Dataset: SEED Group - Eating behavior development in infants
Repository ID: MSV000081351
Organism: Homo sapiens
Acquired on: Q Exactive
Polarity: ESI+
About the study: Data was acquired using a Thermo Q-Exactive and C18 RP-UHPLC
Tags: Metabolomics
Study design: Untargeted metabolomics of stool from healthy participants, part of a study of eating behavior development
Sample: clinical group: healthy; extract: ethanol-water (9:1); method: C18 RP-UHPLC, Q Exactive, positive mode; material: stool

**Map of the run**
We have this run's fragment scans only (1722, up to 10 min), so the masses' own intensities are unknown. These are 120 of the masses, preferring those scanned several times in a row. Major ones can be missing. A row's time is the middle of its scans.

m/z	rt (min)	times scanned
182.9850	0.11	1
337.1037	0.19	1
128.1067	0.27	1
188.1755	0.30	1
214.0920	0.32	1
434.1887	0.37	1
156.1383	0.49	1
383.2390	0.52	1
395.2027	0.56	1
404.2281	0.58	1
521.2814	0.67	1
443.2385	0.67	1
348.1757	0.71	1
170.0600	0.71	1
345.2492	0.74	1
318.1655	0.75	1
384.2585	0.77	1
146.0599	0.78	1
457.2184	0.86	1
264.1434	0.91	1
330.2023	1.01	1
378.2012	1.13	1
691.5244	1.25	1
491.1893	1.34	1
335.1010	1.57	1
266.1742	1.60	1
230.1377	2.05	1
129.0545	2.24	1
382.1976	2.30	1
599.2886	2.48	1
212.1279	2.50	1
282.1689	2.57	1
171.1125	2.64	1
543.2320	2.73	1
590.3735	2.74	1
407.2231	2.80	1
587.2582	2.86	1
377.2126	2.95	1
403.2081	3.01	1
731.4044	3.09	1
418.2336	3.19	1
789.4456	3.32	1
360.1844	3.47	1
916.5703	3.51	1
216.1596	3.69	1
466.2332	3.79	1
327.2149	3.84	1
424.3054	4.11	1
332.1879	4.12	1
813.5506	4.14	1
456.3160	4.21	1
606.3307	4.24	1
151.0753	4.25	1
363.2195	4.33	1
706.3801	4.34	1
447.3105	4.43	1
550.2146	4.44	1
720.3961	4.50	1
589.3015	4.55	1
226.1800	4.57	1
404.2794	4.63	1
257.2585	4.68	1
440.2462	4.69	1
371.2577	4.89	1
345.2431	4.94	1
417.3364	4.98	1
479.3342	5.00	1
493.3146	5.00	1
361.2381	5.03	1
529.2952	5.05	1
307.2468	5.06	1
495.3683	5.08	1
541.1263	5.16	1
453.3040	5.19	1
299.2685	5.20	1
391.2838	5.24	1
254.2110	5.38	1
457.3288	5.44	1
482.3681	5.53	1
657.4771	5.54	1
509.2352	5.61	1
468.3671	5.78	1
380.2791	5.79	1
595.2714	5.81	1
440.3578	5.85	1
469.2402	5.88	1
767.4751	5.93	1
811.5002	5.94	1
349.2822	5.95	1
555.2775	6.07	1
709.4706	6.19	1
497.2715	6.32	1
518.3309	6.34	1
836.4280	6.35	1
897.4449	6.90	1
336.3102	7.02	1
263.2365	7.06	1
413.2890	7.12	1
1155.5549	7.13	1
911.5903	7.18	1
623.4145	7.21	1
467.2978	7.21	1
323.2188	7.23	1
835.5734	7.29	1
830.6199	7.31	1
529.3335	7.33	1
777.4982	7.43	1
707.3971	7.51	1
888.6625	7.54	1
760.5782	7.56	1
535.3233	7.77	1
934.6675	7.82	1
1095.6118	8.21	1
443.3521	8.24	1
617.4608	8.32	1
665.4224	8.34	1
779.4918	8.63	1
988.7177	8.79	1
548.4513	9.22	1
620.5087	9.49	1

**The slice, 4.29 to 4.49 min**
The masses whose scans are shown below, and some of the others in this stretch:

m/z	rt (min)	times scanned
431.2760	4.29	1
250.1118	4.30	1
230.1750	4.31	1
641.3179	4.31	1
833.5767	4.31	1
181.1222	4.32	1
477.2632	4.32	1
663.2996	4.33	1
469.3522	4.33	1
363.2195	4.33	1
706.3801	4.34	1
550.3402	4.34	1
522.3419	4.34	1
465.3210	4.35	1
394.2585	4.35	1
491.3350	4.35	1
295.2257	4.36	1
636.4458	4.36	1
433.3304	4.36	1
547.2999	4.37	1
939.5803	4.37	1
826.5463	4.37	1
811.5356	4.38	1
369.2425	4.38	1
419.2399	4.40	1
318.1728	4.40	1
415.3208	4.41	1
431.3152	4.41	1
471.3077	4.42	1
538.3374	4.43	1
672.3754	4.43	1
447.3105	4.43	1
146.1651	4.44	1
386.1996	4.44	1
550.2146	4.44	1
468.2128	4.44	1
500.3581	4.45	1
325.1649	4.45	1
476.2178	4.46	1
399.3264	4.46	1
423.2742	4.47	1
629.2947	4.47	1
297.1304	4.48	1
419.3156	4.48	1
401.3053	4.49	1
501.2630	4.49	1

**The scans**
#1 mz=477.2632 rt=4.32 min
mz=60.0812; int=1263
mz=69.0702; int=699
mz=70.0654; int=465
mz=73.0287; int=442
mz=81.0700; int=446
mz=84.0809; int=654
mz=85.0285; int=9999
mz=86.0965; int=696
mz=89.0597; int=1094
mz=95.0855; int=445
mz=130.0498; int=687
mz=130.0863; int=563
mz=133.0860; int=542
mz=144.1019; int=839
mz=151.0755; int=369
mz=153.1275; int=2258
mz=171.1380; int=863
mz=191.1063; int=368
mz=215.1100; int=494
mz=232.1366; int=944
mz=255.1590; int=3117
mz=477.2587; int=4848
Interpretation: Best ion formula, uncertain: C22H41N2O7S+. (p = 0.85).
Annotated peaks: 477.2587 = C22H41N2O7S+ (precursor) | 255.1590 = C14H23O4+ | 232.1366 = C11H22NO2S+ | 215.1100 = C11H19O2S+ | 171.1380 = C10H19O2+ | 153.1275 = C10H17O+ | 144.1019 = C7H14NO2+ | 130.0863 = C6H12NO2+ | 130.0498 = C5H8NO3+ | 95.0855 = C7H11+ | 89.0597 = C4H9O2+ | 86.0965 = C5H12N+ | 85.0285 = C4H5O2+ | 84.0809 = C5H10N+ | 81.0700 = C6H9+ | 73.0287 = C3H5O2+ | 70.0654 = C4H8N+ | 69.0702 = C5H9+ | 60.0812 = C3H10N+

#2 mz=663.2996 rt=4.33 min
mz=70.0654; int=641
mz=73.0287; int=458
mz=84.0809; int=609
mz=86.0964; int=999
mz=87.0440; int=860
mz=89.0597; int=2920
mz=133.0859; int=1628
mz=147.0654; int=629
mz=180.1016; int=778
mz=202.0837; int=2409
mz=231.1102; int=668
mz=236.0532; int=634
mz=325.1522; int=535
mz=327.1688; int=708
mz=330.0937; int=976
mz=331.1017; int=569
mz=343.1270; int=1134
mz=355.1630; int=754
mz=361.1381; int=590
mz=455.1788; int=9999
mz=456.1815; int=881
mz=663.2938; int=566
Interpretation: Small ions: 147.0654 C6H11O4+, 89.0597 C4H9O2+, 87.0440 C4H7O2+, 86.0964 C5H12N+, 84.0809 C5H10N+, 70.0654 C4H8N+. Often a marker: 89.0597 (polyethylene glycol unit); isomers are possible. Formula: undetermined. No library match.

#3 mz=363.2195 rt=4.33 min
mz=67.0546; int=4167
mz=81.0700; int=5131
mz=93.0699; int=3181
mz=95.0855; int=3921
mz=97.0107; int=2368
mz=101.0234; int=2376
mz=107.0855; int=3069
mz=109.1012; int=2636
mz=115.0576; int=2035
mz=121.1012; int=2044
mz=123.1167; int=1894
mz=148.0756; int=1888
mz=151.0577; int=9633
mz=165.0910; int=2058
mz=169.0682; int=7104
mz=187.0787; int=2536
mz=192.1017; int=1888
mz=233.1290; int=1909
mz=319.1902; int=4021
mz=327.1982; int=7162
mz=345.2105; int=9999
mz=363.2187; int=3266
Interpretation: Mass differences fit 2 H2O to 327.1982. Small ions: 123.1167 C9H15+, 121.1012 C9H13+, 109.1012 C8H13+, 107.0855 C8H11+, 101.0234 C4H5O3+, 95.0855 C7H11+, 93.0699 C7H9+, 81.0700 C6H9+, 67.0546 C5H7+. Formula: undetermined. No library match.

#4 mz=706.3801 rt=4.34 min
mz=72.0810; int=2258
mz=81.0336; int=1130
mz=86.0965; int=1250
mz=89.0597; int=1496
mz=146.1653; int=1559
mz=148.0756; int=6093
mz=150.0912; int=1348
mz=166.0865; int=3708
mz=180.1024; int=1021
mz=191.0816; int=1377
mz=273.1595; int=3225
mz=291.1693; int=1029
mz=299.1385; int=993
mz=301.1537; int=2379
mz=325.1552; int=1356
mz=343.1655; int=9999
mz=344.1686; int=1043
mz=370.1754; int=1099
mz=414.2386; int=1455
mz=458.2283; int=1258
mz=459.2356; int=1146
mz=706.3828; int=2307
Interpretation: Small ions: 150.0912 C9H12NO+, 146.1653 C7H20N3+, 89.0597 C4H9O2+, 86.0965 C5H12N+, 81.0336 C5H5O+, 72.0810 C4H10N+. Formula: undetermined. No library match.

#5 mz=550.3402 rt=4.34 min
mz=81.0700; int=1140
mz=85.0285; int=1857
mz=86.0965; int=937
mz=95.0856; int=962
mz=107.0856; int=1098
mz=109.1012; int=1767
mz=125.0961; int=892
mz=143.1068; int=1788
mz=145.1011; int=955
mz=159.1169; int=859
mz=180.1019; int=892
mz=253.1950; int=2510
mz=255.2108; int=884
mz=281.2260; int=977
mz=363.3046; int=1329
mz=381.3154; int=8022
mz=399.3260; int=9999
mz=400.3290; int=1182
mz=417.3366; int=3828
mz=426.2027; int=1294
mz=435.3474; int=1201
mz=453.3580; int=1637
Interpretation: Ion C27H52NO8S+, likely [M+NH4]+ of C27H48O8S; structure open.

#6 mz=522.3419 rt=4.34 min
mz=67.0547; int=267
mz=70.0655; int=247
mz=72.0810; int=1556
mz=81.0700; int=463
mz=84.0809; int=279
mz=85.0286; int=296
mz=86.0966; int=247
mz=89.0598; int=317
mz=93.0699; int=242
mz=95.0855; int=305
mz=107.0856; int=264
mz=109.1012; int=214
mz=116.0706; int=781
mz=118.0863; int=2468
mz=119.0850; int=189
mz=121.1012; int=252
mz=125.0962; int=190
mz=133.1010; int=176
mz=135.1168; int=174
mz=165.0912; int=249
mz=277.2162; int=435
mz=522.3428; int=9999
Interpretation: Best ion formula, uncertain: C29H48NO7+. (p = 0.80).
Annotated peaks: 522.3428 = C29H48NO7+ (precursor) | 277.2162 = C18H29O2+ | 165.0912 = C10H13O2+ | 135.1168 = C10H15+ | 125.0962 = C8H13O+ | 121.1012 = C9H13+ | 119.0850 = C9H11+ | 118.0863 = C5H12NO2+ | 116.0706 = C5H10NO2+ | 109.1012 = C8H13+ | 107.0856 = C8H11+ | 95.0855 = C7H11+ | 93.0699 = C7H9+ | 86.0966 = C5H12N+ | 85.0286 = C4H5O2+ | 84.0809 = C5H10N+ | 81.0700 = C6H9+ | 72.0810 = C4H10N+ | 70.0655 = C4H8N+ | 67.0547 = C5H7+

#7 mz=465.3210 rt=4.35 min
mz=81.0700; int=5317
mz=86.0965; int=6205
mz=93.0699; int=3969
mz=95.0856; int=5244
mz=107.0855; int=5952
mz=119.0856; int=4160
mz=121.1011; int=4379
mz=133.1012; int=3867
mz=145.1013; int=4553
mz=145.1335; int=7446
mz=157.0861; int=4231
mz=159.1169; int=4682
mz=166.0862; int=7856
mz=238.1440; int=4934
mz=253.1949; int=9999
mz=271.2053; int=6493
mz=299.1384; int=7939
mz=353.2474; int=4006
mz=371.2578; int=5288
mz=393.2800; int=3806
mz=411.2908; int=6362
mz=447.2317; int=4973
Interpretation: Mass differences fit 3 H2O to 411.2908. Small ions: 159.1169 C12H15+, 157.0861 C8H13O3+, 145.1335 C7H17N2O+, 145.1013 C11H13+, 121.1011 C9H13+, 119.0856 C9H11+, 107.0855 C8H11+, 95.0856 C7H11+, 93.0699 C7H9+, 86.0965 C5H12N+, 81.0700 C6H9+. Often a marker: 86.0965 (leucine or isoleucine immonium); isomers are possible. Formula: undetermined. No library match.

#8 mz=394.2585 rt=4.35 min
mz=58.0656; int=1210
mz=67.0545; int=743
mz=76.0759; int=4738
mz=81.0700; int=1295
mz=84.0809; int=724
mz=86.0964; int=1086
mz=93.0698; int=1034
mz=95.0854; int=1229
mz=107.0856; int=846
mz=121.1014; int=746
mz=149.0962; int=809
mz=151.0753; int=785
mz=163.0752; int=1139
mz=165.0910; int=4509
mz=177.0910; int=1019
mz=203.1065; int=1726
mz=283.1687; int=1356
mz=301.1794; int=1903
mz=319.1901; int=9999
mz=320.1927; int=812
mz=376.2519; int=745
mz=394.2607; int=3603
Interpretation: The ion is C22H36NO5+. (p = 0.96).
Annotated peaks: 394.2607 = C22H36NO5+ (precursor) | 319.1901 = C19H27O4+ | 301.1794 = C19H25O3+ | 283.1687 = C19H23O2+ | 203.1065 = C13H15O2+ | 177.0910 = C11H13O2+ | 165.0910 = C10H13O2+ | 163.0752 = C10H11O2+ | 151.0753 = C9H11O2+ | 149.0962 = C10H13O+ | 121.1014 = C9H13+ | 107.0856 = C8H11+ | 95.0854 = C7H11+ | 93.0698 = C7H9+ | 86.0964 = C5H12N+ | 84.0809 = C5H10N+ | 81.0700 = C6H9+ | 76.0759 = C3H10NO+ | 67.0545 = C5H7+ | 58.0656 = C3H8N+

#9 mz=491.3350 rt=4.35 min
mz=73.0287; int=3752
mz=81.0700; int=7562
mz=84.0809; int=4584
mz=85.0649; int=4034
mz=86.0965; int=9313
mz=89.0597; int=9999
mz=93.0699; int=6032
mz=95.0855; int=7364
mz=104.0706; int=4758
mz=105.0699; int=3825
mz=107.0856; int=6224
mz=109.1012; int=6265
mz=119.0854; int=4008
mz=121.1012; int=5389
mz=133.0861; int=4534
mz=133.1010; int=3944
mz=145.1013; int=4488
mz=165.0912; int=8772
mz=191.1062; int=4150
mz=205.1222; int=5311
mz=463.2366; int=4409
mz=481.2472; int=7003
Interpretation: Small ions: 145.1013 C11H13+, 121.1012 C9H13+, 119.0854 C9H11+, 109.1012 C8H13+, 107.0856 C8H11+, 105.0699 C8H9+, 104.0706 C4H10NO2+, 95.0855 C7H11+, 93.0699 C7H9+, 89.0597 C4H9O2+, 86.0965 C5H12N+, 85.0649 C5H9O+, 84.0809 C5H10N+, 81.0700 C6H9+, 73.0287 C3H5O2+. Often a marker: 89.0597 (polyethylene glycol unit), 86.0965 (leucine or isoleucine immonium), 84.0809 (lysine or pipecolate immonium); isomers are possible. Formula: undetermined. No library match.

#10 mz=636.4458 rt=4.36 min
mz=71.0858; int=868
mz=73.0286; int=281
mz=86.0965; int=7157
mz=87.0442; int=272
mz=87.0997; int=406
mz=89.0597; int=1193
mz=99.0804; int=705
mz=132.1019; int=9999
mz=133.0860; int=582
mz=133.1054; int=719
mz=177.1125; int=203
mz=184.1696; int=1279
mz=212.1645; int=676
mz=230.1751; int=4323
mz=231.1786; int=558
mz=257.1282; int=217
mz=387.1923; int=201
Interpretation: Best ion formula, uncertain: C36H62NO8+. (p = 0.55).
Annotated peaks: 230.1751 = C12H24NO3+ | 212.1645 = C12H22NO2+ | 184.1696 = C11H22NO+ | 132.1019 = C6H14NO2+ | 99.0804 = C6H11O+ | 86.0965 = C5H12N+ | 71.0858 = C5H11+

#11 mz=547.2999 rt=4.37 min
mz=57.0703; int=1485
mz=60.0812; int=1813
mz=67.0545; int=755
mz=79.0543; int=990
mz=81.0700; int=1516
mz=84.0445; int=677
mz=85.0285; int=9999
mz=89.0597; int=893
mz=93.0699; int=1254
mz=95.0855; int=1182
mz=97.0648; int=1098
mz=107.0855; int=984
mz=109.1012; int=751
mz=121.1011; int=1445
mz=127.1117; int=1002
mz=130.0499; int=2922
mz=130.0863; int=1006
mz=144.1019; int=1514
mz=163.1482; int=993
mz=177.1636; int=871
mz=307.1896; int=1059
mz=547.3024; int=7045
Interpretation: Small ions: 163.1482 C12H19+, 144.1019 C7H14NO2+, 130.0863 C6H12NO2+, 130.0499 C5H8NO3+, 127.1117 C8H15O+, 121.1011 C9H13+, 109.1012 C8H13+, 107.0855 C8H11+, 97.0648 C6H9O+, 95.0855 C7H11+, 93.0699 C7H9+, 89.0597 C4H9O2+, 85.0285 C4H5O2+, 84.0445 C4H6NO+, 81.0700 C6H9+, 79.0543 C6H7+, 67.0545 C5H7+, 60.0812 C3H10N+, 57.0703 C4H9+. Often a marker: 85.0285 (the acylcarnitine marker); isomers are possible. Formula candidates: C29H43N2O8+ 0.35. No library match.

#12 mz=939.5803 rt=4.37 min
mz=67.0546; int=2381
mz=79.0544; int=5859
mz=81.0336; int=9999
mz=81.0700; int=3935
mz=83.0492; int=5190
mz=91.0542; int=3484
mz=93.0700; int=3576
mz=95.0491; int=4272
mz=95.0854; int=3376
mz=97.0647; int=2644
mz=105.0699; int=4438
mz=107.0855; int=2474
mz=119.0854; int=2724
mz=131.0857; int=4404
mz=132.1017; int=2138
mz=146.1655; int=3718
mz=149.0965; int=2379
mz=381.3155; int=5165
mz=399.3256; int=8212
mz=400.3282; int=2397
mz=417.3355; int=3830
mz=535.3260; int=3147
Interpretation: Small ions: 149.0965 C10H13O+, 146.1655 C7H20N3+, 132.1017 C6H14NO2+, 131.0857 C10H11+, 119.0854 C9H11+, 107.0855 C8H11+, 105.0699 C8H9+, 97.0647 C6H9O+, 95.0854 C7H11+, 95.0491 C6H7O+, 93.0700 C7H9+, 91.0542 C7H7+, 83.0492 C5H7O+, 81.0700 C6H9+, 81.0336 C5H5O+, 79.0544 C6H7+, 67.0546 C5H7+. Often a marker: 91.0542 (benzyl or tropylium); isomers are possible. Formula: undetermined. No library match.

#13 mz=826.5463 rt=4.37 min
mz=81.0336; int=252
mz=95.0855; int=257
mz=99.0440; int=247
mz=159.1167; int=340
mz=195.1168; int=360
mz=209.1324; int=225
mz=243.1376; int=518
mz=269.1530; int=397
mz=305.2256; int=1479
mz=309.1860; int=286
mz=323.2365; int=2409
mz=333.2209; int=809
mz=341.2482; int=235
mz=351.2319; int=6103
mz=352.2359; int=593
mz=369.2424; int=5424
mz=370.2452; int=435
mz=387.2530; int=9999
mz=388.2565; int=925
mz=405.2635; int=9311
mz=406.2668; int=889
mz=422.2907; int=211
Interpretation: [2M+NH4]+ of C24H36O5; a weak lead is 3a-7,12-diketo-cholanic-acid, CC(CCC(=O)O)C1CCC2C3C(=O)CC4CC(O)CCC4(C)C3CC(=O)C12C or something close to it. (p = 0.60). Class: Steroids and steroid derivatives. Another ion of the same compound would help confirm this.
Annotated peaks: 405.2635 = C24H37O5+ | 387.2530 = C24H35O4+ | 369.2424 = C24H33O3+ | 351.2319 = C24H31O2+ | 333.2209 = C24H29O+ | 323.2365 = C23H31O+ | 305.2256 = C23H29+ | 243.1376 = C16H19O2+

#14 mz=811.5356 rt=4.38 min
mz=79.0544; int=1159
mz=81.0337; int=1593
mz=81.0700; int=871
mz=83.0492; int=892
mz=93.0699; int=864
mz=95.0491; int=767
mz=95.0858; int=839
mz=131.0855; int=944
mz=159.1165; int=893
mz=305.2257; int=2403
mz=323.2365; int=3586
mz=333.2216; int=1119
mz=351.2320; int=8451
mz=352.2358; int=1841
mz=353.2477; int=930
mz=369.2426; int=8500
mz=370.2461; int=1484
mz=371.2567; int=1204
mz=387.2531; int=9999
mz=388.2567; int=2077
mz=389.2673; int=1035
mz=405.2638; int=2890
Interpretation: Small ions: 159.1165 C12H15+, 131.0855 C10H11+, 95.0858 C7H11+, 95.0491 C6H7O+, 93.0699 C7H9+, 83.0492 C5H7O+, 81.0700 C6H9+, 81.0337 C5H5O+, 79.0544 C6H7+. Formula: undetermined. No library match.

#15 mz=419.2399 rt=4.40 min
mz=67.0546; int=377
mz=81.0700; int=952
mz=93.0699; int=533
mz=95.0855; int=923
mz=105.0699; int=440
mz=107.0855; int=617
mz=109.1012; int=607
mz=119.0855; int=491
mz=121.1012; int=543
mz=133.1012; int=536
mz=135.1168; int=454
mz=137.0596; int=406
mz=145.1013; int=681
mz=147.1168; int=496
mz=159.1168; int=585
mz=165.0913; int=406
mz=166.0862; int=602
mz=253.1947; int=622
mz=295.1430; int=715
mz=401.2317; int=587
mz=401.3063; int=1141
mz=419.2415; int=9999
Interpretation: Small ions: 159.1168 C12H15+, 147.1168 C11H15+, 145.1013 C11H13+, 135.1168 C10H15+, 121.1012 C9H13+, 119.0855 C9H11+, 109.1012 C8H13+, 107.0855 C8H11+, 105.0699 C8H9+, 95.0855 C7H11+, 93.0699 C7H9+, 81.0700 C6H9+, 67.0546 C5H7+. Formula: undetermined. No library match.

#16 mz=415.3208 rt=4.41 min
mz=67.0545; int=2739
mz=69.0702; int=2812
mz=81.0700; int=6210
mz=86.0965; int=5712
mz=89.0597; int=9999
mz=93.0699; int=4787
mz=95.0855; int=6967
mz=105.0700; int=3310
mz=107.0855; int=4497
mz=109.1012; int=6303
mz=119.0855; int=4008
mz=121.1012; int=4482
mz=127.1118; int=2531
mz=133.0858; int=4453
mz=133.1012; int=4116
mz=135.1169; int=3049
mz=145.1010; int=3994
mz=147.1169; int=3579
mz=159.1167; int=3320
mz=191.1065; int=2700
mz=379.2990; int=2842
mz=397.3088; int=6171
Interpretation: Mass differences fit 2 H2O to 379.2990. Small ions: 159.1167 C12H15+, 147.1169 C11H15+, 145.1010 C11H13+, 135.1169 C10H15+, 127.1118 C8H15O+, 121.1012 C9H13+, 119.0855 C9H11+, 109.1012 C8H13+, 107.0855 C8H11+, 105.0700 C8H9+, 95.0855 C7H11+, 93.0699 C7H9+, 89.0597 C4H9O2+, 86.0965 C5H12N+, 81.0700 C6H9+, 69.0702 C5H9+, 67.0545 C5H7+. Often a marker: 89.0597 (polyethylene glycol unit), 86.0965 (leucine or isoleucine immonium); isomers are possible. Formula: undetermined. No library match.

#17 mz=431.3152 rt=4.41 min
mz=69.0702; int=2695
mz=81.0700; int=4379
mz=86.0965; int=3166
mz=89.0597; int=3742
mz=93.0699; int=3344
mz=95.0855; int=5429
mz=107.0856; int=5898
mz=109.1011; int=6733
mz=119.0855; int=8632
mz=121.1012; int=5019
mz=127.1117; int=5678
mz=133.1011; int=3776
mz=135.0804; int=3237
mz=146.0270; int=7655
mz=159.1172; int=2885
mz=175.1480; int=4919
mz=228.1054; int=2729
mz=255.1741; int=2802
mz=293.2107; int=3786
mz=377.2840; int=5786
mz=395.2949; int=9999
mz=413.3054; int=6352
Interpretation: Mass differences fit H2O to 413.3054, 2 H2O to 395.2949, 3 H2O to 377.2840. Small ions: 159.1172 C12H15+, 135.0804 C9H11O+, 127.1117 C8H15O+, 121.1012 C9H13+, 119.0855 C9H11+, 109.1011 C8H13+, 107.0856 C8H11+, 95.0855 C7H11+, 93.0699 C7H9+, 89.0597 C4H9O2+, 86.0965 C5H12N+, 81.0700 C6H9+, 69.0702 C5H9+. Often a marker: 89.0597 (polyethylene glycol unit), 86.0965 (leucine or isoleucine immonium); isomers are possible. Formula: undetermined. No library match.

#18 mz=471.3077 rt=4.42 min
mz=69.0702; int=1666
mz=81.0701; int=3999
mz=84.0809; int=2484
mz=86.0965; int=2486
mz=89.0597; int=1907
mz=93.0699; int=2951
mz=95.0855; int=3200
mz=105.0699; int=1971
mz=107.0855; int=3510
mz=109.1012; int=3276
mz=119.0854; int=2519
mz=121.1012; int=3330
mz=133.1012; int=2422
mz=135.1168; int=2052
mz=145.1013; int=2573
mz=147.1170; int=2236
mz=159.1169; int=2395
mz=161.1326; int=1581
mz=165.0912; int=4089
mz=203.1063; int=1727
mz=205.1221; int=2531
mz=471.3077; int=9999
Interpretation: Small ions: 161.1326 C12H17+, 159.1169 C12H15+, 147.1170 C11H15+, 145.1013 C11H13+, 135.1168 C10H15+, 121.1012 C9H13+, 119.0854 C9H11+, 109.1012 C8H13+, 107.0855 C8H11+, 105.0699 C8H9+, 95.0855 C7H11+, 93.0699 C7H9+, 89.0597 C4H9O2+, 86.0965 C5H12N+, 84.0809 C5H10N+, 81.0701 C6H9+, 69.0702 C5H9+. Often a marker: 89.0597 (polyethylene glycol unit), 86.0965 (leucine or isoleucine immonium), 84.0809 (lysine or pipecolate immonium); isomers are possible. Formula candidates: C24H43N2O7+ 0.09. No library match.

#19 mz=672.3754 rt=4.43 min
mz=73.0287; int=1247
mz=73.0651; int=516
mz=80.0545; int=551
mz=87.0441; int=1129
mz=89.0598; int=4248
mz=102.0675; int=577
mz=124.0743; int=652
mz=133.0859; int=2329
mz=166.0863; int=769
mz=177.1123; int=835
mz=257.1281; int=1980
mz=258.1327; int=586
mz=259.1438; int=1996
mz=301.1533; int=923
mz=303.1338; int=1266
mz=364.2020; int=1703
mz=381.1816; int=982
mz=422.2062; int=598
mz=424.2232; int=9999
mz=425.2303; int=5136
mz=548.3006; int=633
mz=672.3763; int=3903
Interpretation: Best ion formula, uncertain: C38H50N5O6+. (p = 0.70).
Annotated peaks: 672.3763 = C38H50N5O6+ (precursor) | 548.3006 = C33H42NO6+ | 424.2232 = C24H30N3O4+ | 422.2062 = C24H28N3O4+ | 381.1816 = C22H25N2O4+ | 364.2020 = C22H26N3O2+ | 303.1338 = C16H19N2O4+ | 259.1438 = C15H19N2O2+ | 257.1281 = C15H17N2O2+ | 166.0863 = C9H12NO2+ | 87.0441 = C4H7O2+ | 73.0651 = C4H9O+ | 73.0287 = C3H5O2+

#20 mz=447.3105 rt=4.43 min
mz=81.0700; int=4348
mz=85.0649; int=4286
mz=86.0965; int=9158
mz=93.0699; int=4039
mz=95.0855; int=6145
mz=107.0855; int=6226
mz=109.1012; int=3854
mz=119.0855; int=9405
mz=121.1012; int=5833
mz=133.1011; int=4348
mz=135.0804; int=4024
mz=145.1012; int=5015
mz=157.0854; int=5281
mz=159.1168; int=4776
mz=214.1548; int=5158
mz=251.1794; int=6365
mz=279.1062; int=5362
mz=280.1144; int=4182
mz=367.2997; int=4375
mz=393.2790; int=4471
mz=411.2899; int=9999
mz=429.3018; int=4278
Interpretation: Mass differences fit H2O to 429.3018, 2 H2O to 411.2899, 3 H2O to 393.2790. Small ions: 159.1168 C12H15+, 145.1012 C11H13+, 135.0804 C9H11O+, 121.1012 C9H13+, 119.0855 C9H11+, 109.1012 C8H13+, 107.0855 C8H11+, 95.0855 C7H11+, 93.0699 C7H9+, 86.0965 C5H12N+, 85.0649 C5H9O+, 81.0700 C6H9+. Often a marker: 86.0965 (leucine or isoleucine immonium); isomers are possible. Formula: undetermined. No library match.

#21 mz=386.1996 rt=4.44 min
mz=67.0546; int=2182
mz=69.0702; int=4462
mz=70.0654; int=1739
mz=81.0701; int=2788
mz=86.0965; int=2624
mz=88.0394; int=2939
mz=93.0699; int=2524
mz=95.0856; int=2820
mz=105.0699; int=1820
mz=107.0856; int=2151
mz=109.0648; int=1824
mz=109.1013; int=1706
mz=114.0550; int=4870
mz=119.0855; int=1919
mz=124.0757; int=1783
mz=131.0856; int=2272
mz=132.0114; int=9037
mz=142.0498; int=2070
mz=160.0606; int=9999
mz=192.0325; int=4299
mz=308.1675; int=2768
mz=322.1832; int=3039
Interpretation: Best ion formula, uncertain: C19H32NO5S+. (p = 0.81).
Annotated peaks: 322.1832 = C18H28NO2S+ | 308.1675 = C17H26NO2S+ | 192.0325 = C6H10NO4S+ | 160.0606 = C6H10NO4+ | 142.0498 = C6H8NO3+ | 132.0114 = C4H6NO2S+ | 131.0856 = C10H11+ | 124.0757 = C7H10NO+ | 119.0855 = C9H11+ | 114.0550 = C5H8NO2+ | 109.1013 = C8H13+ | 109.0648 = C7H9O+ | 107.0856 = C8H11+ | 105.0699 = C8H9+ | 95.0856 = C7H11+ | 93.0699 = C7H9+ | 88.0394 = C3H6NO2+ | 86.0965 = C5H12N+ | 81.0701 = C6H9+ | 70.0654 = C4H8N+ | 69.0702 = C5H9+ | 67.0546 = C5H7+

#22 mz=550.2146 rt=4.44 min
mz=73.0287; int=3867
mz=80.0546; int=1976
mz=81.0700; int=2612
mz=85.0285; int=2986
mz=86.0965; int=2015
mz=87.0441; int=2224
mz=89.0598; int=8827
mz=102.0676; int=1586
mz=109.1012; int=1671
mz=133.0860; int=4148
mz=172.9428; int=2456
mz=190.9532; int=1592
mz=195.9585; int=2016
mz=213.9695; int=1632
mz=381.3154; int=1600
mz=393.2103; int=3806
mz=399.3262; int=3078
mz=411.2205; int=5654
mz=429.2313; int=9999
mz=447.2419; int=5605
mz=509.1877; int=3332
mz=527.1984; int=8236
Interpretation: Small ions: 109.1012 C8H13+, 89.0598 C4H9O2+, 87.0441 C4H7O2+, 86.0965 C5H12N+, 85.0285 C4H5O2+, 81.0700 C6H9+, 73.0287 C3H5O2+. Often a marker: 89.0598 (polyethylene glycol unit), 86.0965 (leucine or isoleucine immonium); isomers are possible. Formula: undetermined. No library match.

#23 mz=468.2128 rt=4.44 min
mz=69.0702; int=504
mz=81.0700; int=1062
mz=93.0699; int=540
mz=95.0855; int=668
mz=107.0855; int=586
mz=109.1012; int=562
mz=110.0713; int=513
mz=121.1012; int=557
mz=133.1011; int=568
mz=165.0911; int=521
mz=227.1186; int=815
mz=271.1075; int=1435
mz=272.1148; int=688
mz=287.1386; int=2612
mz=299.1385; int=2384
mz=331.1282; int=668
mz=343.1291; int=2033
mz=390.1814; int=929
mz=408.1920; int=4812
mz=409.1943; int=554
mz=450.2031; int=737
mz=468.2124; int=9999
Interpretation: Ion C25H30N3O6+, likely [M+H]+ of C25H29N3O6; structure open. (p = 0.95). Class: Tetrapyrroles and derivatives.
Annotated peaks: 468.2124 = C25H30N3O6+ (precursor) | 450.2031 = C25H28N3O5+ | 408.1920 = C23H26N3O4+ | 390.1814 = C23H24N3O3+ | 343.1291 = C18H19N2O5+ | 331.1282 = C17H19N2O5+ | 299.1385 = C17H19N2O3+ | 287.1386 = C16H19N2O3+ | 272.1148 = C15H16N2O3+• | 271.1075 = C15H15N2O3+ | 227.1186 = C14H15N2O+ | 165.0911 = C10H13O2+ | 121.1012 = C9H13+ | 110.0713 = C5H8N3+ | 109.1012 = C8H13+ | 107.0855 = C8H11+ | 95.0855 = C7H11+ | 93.0699 = C7H9+ | 81.0700 = C6H9+ | 69.0702 = C5H9+

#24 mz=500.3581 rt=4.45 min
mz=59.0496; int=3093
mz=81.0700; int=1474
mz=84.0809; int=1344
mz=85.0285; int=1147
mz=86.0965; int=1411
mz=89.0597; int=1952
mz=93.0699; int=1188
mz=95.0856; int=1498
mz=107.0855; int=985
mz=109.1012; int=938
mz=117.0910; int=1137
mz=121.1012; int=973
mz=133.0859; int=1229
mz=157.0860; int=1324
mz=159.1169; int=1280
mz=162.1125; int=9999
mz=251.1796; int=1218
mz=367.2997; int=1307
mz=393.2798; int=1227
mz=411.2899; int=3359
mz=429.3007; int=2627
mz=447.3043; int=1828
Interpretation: The ion is C27H50NO7+. (p = 0.95).
Annotated peaks: 429.3007 = C27H41O4+ | 411.2899 = C27H39O3+ | 367.2997 = C26H39O+ | 251.1796 = C19H23+ | 162.1125 = C7H16NO3+ | 159.1169 = C12H15+ | 157.0860 = C8H13O3+ | 121.1012 = C9H13+ | 117.0910 = C6H13O2+ | 109.1012 = C8H13+ | 107.0855 = C8H11+ | 95.0856 = C7H11+ | 93.0699 = C7H9+ | 86.0965 = C5H12N+ | 85.0285 = C4H5O2+ | 84.0809 = C5H10N+ | 81.0700 = C6H9+ | 59.0496 = C3H7O+

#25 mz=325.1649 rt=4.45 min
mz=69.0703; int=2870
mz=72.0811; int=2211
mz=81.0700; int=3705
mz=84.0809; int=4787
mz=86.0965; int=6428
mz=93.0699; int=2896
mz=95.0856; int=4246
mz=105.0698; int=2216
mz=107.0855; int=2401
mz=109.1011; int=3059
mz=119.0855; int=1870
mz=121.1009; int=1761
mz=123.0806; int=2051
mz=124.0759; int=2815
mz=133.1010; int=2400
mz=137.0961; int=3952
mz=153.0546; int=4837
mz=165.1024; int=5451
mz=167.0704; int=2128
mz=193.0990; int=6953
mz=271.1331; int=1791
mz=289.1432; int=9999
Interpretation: Mass differences fit 2 H2O to 289.1432, 3 H2O to 271.1331. Small ions: 165.1024 C9H13N2O+, 153.0546 C8H9O3+, 137.0961 C9H13O+, 124.0759 C7H10NO+, 123.0806 C8H11O+, 121.1009 C9H13+, 119.0855 C9H11+, 109.1011 C8H13+, 107.0855 C8H11+, 105.0698 C8H9+, 95.0856 C7H11+, 93.0699 C7H9+, 86.0965 C5H12N+, 84.0809 C5H10N+, 81.0700 C6H9+, 72.0811 C4H10N+, 69.0703 C5H9+. Often a marker: 86.0965 (leucine or isoleucine immonium), 84.0809 (lysine or pipecolate immonium); isomers are possible. Formula: undetermined. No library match.

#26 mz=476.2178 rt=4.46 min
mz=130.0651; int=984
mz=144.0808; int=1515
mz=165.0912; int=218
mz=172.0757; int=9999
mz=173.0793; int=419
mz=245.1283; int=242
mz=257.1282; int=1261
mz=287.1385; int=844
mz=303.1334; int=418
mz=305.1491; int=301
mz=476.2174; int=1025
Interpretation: Best ion formula, uncertain: C27H30N3O5+. (p = 0.66).
Annotated peaks: 476.2174 = C27H30N3O5+ (precursor) | 303.1334 = C16H19N2O4+ | 287.1385 = C16H19N2O3+ | 257.1282 = C15H17N2O2+ | 172.0757 = C11H10NO+ | 144.0808 = C10H10N+ | 130.0651 = C9H8N+

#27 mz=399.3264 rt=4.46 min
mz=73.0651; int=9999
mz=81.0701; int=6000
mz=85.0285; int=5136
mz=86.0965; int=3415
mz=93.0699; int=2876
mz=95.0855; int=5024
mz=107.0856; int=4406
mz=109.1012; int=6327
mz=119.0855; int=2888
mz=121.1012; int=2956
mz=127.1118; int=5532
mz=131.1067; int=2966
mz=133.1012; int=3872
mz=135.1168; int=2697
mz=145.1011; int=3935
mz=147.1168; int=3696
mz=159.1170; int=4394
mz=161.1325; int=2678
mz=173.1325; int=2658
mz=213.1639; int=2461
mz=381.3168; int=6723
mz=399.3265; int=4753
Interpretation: Mass differences fit H2O to 381.3168. Small ions: 173.1325 C13H17+, 161.1325 C12H17+, 159.1170 C12H15+, 147.1168 C11H15+, 145.1011 C11H13+, 135.1168 C10H15+, 131.1067 C7H15O2+, 127.1118 C8H15O+, 121.1012 C9H13+, 119.0855 C9H11+, 109.1012 C8H13+, 107.0856 C8H11+, 95.0855 C7H11+, 93.0699 C7H9+, 86.0965 C5H12N+, 85.0285 C4H5O2+, 81.0701 C6H9+, 73.0651 C4H9O+. Often a marker: 86.0965 (leucine or isoleucine immonium); isomers are possible. Formula: undetermined. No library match.

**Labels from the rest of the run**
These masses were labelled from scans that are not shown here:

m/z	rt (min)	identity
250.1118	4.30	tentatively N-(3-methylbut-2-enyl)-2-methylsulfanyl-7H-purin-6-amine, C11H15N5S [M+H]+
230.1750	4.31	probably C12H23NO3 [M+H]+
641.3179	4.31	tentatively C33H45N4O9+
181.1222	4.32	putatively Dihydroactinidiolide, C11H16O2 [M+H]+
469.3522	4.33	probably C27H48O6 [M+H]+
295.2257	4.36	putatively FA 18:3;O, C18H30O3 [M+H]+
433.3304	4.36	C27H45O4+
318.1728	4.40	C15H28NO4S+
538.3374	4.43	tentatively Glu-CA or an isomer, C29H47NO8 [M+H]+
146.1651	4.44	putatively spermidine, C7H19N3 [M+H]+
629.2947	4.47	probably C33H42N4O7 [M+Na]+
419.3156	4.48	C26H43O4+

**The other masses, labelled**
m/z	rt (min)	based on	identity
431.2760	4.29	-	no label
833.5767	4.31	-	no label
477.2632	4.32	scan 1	tentatively C22H41N2O7S+
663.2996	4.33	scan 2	no label
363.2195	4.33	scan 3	no label
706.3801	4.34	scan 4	no label
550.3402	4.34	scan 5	probably C27H48O8S [M+NH4]+
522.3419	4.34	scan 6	tentatively C29H48NO7+
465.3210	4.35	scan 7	no label
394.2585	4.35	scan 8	C22H36NO5+
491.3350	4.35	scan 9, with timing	probably [M+Na]+ of the molecule that gives 469.3522 (C27H48O6)
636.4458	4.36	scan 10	tentatively C36H62NO8+
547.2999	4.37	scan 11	no label
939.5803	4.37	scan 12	no label
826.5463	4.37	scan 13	tentatively 3a-7,12-diketo-cholanic-acid or an isomer, C24H36O5 [2M+NH4]+
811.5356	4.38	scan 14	no label
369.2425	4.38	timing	probably [M+H-2H2O]+ of the molecule that gives 826.5463 (tentatively 3a-7,12-diketo-cholanic-acid or an isomer)
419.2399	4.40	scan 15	no label
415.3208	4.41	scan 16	no label
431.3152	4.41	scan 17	no label
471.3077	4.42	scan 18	no label
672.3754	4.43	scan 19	tentatively C38H50N5O6+
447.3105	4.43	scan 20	no label
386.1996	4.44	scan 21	tentatively C19H32NO5S+
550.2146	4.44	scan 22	no label
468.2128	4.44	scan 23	probably C25H29N3O6 [M+H]+
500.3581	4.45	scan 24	C27H50NO7+
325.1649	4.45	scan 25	no label
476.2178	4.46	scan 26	tentatively C27H30N3O5+
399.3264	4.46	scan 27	no label
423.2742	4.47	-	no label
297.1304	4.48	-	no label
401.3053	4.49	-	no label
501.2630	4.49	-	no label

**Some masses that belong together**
- At 4.33 min, 2 masses probably come from one molecule, C27H48O6: 469.3522 [M+H]+ and 491.3350 [M+Na]+.
- At 4.37 min, 2 masses probably come from one molecule, tentatively 3a-7,12-diketo-cholanic-acid or an isomer (C24H36O5): 826.5463 [2M+NH4]+ and 369.2425 [M+H-2H2O]+.